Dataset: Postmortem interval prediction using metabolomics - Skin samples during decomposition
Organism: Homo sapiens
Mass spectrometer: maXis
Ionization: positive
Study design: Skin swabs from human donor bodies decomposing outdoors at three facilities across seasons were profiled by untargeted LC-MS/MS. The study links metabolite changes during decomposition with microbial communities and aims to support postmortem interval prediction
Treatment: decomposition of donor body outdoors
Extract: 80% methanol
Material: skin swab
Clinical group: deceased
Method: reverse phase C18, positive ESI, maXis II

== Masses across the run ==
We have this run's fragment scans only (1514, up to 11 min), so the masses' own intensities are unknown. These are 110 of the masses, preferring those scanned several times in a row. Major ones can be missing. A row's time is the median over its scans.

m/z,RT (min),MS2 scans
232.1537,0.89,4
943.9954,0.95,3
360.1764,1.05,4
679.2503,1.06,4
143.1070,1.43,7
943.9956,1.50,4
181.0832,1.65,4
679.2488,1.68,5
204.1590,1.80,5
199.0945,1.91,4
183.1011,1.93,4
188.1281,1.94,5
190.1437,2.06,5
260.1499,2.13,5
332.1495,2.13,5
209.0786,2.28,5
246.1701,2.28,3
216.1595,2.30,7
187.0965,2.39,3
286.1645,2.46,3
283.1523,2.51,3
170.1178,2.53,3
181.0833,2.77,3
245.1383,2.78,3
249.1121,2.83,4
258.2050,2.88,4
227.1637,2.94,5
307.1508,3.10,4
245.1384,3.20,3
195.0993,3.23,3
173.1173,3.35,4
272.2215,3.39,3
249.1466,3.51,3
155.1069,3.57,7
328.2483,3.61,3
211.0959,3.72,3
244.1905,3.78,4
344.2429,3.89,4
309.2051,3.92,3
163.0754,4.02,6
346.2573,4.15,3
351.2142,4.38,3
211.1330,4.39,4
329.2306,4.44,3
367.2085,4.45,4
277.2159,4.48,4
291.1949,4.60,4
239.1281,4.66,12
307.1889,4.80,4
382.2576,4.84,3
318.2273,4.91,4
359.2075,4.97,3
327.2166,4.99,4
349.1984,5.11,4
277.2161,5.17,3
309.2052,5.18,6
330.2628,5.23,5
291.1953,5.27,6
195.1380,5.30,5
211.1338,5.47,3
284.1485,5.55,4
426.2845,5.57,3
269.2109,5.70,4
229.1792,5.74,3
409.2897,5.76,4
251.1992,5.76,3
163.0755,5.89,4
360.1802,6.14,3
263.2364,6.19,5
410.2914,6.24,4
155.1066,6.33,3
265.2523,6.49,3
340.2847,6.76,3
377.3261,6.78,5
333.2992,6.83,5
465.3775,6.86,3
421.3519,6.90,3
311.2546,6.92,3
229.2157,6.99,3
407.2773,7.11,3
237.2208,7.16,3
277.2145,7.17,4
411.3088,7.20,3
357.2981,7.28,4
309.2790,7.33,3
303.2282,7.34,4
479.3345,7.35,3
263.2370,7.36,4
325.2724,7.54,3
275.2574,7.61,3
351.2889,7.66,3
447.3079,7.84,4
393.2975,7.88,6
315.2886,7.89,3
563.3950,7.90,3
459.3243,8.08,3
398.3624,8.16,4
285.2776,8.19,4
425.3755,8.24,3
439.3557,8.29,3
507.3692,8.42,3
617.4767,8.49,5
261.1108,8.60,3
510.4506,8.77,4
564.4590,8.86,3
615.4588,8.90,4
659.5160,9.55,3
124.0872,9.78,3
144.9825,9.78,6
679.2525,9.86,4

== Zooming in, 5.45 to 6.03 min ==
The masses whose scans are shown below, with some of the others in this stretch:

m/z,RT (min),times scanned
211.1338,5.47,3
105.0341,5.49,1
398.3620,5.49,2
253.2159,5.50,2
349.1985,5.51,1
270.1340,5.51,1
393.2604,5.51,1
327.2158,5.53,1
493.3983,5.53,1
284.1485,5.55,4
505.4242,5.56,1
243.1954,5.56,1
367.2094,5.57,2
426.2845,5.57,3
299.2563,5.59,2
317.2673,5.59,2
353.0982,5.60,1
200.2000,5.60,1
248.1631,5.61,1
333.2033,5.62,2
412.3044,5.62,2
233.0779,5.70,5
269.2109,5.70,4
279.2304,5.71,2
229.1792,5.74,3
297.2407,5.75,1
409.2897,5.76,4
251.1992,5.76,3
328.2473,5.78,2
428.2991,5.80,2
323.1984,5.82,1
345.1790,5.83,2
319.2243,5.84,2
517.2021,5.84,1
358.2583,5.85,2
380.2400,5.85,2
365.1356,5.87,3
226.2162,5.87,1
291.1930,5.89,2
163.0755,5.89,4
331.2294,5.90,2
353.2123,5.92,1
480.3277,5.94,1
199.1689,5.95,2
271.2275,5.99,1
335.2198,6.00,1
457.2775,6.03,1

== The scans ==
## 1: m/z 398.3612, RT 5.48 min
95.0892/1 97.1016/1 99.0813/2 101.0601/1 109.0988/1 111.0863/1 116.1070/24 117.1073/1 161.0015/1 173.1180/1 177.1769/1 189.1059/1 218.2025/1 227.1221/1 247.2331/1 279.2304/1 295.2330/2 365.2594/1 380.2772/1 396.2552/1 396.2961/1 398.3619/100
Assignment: The ion is C24H48NO3+.
Peak assignments:
m/z 398.3619 C24H48NO3+ (precursor)
m/z 173.1180 C9H17O3+
m/z 116.1070 C6H14NO+
m/z 99.0813 C6H11O+
m/z 97.1016 C7H13+

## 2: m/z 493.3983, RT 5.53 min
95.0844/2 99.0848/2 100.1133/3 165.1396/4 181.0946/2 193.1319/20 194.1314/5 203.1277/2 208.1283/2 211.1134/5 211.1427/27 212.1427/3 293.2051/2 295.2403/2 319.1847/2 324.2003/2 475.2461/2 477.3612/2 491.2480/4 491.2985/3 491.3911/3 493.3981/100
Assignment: Small ions: 165.1396 C10H17N2+, 100.1133 C6H14N+.

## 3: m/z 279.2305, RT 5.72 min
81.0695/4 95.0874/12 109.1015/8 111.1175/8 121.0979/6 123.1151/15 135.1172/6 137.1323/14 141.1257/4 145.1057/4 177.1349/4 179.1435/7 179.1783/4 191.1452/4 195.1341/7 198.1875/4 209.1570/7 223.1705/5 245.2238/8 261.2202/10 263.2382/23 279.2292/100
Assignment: The ion is C18H31O2+.

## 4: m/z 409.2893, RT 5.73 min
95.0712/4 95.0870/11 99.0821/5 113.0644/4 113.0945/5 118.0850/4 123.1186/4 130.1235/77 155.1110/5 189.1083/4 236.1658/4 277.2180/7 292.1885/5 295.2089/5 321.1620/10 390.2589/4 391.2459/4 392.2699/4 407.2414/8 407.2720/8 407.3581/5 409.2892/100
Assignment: Small ions: 118.0850 C5H12NO2+, 99.0821 C6H11O+, 95.0870 C7H11+.

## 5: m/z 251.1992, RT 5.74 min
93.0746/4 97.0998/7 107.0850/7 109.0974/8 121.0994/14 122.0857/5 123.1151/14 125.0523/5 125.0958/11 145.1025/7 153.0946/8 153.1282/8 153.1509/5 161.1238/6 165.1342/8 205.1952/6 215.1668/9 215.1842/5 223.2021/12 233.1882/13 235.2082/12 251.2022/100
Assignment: Ion formula probably C16H27O2+.

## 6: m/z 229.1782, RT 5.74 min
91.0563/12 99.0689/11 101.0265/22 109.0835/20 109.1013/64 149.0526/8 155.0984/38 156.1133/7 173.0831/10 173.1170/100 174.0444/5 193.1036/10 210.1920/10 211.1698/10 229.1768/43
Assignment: Likely formula C13H24O3 ([M+H]+, ion C13H25O3+). A better scan would help confirm this.
Peak assignments:
m/z 211.1698 C13H23O2+ loss of H2O
m/z 173.1170 C9H17O3+ loss of C4H8
m/z 109.1013 C8H13+ loss of C5H12O3

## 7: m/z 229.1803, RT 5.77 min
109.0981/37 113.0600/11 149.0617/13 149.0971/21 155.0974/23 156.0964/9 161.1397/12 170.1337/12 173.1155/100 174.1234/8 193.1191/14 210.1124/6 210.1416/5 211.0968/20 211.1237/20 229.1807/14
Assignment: The ion is C13H25O3+. A better scan would help confirm this.

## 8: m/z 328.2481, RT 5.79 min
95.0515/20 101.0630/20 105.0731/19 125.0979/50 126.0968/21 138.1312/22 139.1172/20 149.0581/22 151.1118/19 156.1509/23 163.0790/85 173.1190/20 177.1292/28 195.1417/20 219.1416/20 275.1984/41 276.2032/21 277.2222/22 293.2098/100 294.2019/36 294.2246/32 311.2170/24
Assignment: Ion formula probably C18H34NO4+. Some main peaks are unassigned, so the spectrum may be mixed.

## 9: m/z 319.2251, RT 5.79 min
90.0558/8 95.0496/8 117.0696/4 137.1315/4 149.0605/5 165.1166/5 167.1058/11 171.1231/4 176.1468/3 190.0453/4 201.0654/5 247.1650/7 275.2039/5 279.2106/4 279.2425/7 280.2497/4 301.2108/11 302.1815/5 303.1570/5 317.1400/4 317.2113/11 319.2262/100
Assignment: Small ions: 90.0558 C3H8NO2+.

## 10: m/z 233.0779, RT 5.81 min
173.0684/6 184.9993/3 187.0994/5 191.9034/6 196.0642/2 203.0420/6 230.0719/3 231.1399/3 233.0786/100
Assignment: Ion formula probably C11H14NaO4+. Another ion of the same compound would help confirm this.

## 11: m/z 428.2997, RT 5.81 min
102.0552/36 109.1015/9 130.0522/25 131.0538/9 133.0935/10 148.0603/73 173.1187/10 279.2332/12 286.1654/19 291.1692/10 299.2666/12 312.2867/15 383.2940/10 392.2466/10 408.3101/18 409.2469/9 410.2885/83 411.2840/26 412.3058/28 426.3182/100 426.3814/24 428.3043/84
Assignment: Ion formula probably C23H42NO6+.

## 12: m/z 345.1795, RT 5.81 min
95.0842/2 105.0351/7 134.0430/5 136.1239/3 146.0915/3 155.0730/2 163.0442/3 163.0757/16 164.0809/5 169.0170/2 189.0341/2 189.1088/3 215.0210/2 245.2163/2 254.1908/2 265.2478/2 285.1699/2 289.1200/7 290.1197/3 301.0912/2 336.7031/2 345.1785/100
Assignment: Ion formula probably C19H25N2O4+. A better scan would help confirm this.

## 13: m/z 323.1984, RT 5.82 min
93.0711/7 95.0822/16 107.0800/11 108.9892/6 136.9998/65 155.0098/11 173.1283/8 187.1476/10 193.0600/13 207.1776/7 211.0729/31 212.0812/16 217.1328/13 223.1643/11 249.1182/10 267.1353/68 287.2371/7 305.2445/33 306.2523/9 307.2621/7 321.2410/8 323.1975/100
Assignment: Tentatively butyl 3-dibutoxyphosphorylpropanoate, CCCCOC(=O)CCP(=O)(OCCCC)OCCCC (C15H31O5P, [M+H]+). Likely class: Organic phosphonic acids and derivatives. A better scan would help confirm this.
Possible structures for C15H31O5P [M+H]+ (probability):
butyl 3-dibutoxyphosphorylpropanoate, CCCCOC(=O)CCP(=O)(OCCCC)OCCCC: 0.67
not listed: 0.33
Peak assignments:
m/z 323.1975 C15H32O5P+ (precursor)
m/z 267.1353 C11H24O5P+ loss of C4H8
m/z 211.0729 C7H16O5P+ loss of C8H16
m/z 187.1476 C14H19+
m/z 155.0098 C3H8O5P+ loss of C12H24
m/z 136.9998 C3H6O4P+ loss of C12H26O
m/z 93.0711 C7H9+

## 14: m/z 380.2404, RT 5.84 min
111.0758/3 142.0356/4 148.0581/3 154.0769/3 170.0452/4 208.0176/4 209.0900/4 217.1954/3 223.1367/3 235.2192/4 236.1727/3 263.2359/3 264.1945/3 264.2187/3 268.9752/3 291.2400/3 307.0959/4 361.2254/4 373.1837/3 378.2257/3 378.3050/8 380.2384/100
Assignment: The ion is C19H35NNaO5+. Another ion of the same compound would help confirm this.

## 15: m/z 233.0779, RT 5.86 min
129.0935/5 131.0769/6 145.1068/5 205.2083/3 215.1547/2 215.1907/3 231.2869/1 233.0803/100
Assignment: The ion is C11H14NaO4+. Another ion of the same compound would help confirm this.

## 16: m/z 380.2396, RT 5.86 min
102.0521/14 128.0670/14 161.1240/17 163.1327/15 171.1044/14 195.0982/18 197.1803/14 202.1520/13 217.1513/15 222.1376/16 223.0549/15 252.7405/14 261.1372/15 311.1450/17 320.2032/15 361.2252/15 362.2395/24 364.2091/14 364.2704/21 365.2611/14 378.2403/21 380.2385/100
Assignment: The ion is C19H35NNaO5+. Another ion of the same compound would help confirm this.

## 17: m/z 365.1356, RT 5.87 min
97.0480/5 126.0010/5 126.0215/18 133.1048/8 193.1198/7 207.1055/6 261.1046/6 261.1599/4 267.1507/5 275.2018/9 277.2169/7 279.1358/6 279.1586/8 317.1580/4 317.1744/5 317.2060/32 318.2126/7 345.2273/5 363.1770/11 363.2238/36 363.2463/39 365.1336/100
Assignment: The ion is C20H22NaO5+. Another ion of the same compound would help confirm this.

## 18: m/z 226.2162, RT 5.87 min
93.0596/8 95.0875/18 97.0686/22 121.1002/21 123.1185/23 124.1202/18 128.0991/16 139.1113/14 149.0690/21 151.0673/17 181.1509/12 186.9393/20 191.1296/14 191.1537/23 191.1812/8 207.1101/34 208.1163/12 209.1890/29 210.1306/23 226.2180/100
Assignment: Ion formula probably C14H28NO+.

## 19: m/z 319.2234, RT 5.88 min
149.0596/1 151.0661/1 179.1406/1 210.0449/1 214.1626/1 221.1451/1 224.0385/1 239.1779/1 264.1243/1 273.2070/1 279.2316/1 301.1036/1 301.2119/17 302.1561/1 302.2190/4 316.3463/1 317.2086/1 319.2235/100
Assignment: Ion formula probably C18H32NaO3+.
Peak assignments:
m/z 319.2235 C18H32NaO3+ (precursor)
m/z 301.2119 C18H30NaO2+ loss of H2O
m/z 179.1406 C10H20NaO+ loss of C8H12O2

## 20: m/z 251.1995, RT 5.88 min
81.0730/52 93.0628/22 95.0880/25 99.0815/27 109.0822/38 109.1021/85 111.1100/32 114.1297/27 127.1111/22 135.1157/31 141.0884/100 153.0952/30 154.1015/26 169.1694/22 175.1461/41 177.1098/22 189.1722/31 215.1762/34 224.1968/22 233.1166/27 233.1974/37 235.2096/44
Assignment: Small ions: 109.1021 C8H13+.

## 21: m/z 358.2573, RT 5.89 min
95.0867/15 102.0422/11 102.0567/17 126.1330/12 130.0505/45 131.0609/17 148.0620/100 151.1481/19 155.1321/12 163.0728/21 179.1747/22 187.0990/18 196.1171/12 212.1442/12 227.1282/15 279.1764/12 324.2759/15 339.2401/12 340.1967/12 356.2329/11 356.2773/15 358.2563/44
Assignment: Tentatively 2-(tetradecanoylamino)pentanedioic acid, CCCCCCCCCCCCCC(=O)NC(CCC(=O)O)C(=O)O or a related isomer (C19H35NO5, [M+H]+). Likely class: Carboxylic acids and derivatives.
Possible structures for C19H35NO5 [M+H]+ (probability):
2-(tetradecanoylamino)pentanedioic acid, CCCCCCCCCCCCCC(=O)NC(CCC(=O)O)C(=O)O: 0.43
CCCCCCCCCC(=O)NC(CCC(=O)O)C(=O)OC(C)(C)C: 0.04
not listed: 0.53
Peak assignments:
m/z 358.2563 C19H36NO5+ (precursor)
m/z 227.1282 C12H19O4+ loss of C7H17NO
m/z 196.1171 C7H18NO5+ loss of C12H18
m/z 151.1481 C11H19+
m/z 148.0620 C5H10NO4+
m/z 130.0505 C5H8NO3+
m/z 102.0567 C4H8NO2+
m/z 95.0867 C7H11+

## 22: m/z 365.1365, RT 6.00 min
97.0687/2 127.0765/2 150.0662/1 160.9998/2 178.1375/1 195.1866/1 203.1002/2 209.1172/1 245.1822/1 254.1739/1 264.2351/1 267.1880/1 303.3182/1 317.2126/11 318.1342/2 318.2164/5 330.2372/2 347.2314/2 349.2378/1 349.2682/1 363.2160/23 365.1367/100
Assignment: The ion is C20H22NaO5+. Another ion of the same compound would help confirm this.

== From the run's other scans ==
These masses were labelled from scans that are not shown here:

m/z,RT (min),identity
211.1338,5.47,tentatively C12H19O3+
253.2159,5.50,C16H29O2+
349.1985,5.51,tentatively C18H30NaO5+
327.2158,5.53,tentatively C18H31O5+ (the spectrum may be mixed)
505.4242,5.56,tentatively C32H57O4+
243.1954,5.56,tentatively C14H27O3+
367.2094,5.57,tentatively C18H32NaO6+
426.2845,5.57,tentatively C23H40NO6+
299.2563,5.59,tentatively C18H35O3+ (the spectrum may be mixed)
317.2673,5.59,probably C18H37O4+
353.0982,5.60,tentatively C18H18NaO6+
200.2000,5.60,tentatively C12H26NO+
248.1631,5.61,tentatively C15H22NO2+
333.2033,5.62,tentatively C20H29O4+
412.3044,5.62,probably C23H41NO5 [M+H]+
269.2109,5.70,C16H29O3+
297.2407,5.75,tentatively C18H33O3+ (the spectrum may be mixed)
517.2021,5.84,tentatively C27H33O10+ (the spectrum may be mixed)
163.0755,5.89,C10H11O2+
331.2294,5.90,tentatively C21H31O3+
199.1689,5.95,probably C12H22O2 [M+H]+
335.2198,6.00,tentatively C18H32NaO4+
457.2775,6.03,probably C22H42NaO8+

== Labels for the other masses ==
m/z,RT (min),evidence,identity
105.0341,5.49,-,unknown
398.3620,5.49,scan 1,C24H48NO3+
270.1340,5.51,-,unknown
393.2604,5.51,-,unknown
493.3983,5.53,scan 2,unknown
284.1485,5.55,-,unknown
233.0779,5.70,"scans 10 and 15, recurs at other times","tentatively C11H14NaO4+ (perhaps background, or a peak's tail)"
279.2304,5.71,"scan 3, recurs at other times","probably C18H31O2+ (perhaps background, or a peak's tail)"
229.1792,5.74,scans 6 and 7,probably C13H24O3 [M+H]+
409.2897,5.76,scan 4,unknown
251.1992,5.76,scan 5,tentatively C16H27O2+
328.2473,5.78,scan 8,tentatively C18H34NO4+ (the spectrum may be mixed)
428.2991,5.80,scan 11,tentatively C23H42NO6+
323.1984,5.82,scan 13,"tentatively butyl 3-dibutoxyphosphorylpropanoate, C15H31O5P [M+H]+, usually a lab contaminant"
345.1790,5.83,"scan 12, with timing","tentatively C19H25N2O4+, though it may just be [M+Na]+ of the molecule that gives 323.1984 (tentatively butyl 3-dibutoxyphosphorylpropanoate), usually a lab contaminant"
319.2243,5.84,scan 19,tentatively C18H32NaO3+
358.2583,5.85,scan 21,"tentatively 2-(tetradecanoylamino)pentanedioic acid or an isomer, C19H35NO5 [M+H]+"
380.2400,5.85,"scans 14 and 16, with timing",probably [M+Na]+ of the molecule that gives 358.2583 (tentatively 2-(tetradecanoylamino)pentanedioic acid or an isomer)
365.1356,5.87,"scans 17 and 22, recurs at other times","probably C20H22NaO5+ (perhaps background, or a peak's tail)"
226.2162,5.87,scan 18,tentatively C14H28NO+
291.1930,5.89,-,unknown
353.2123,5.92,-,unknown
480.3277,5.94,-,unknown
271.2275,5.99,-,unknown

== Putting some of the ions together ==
- At 5.85 min, 2 masses probably come from one molecule, tentatively 2-(tetradecanoylamino)pentanedioic acid or an isomer (C19H35NO5): 358.2583 [M+H]+ and 380.2400 [M+Na]+.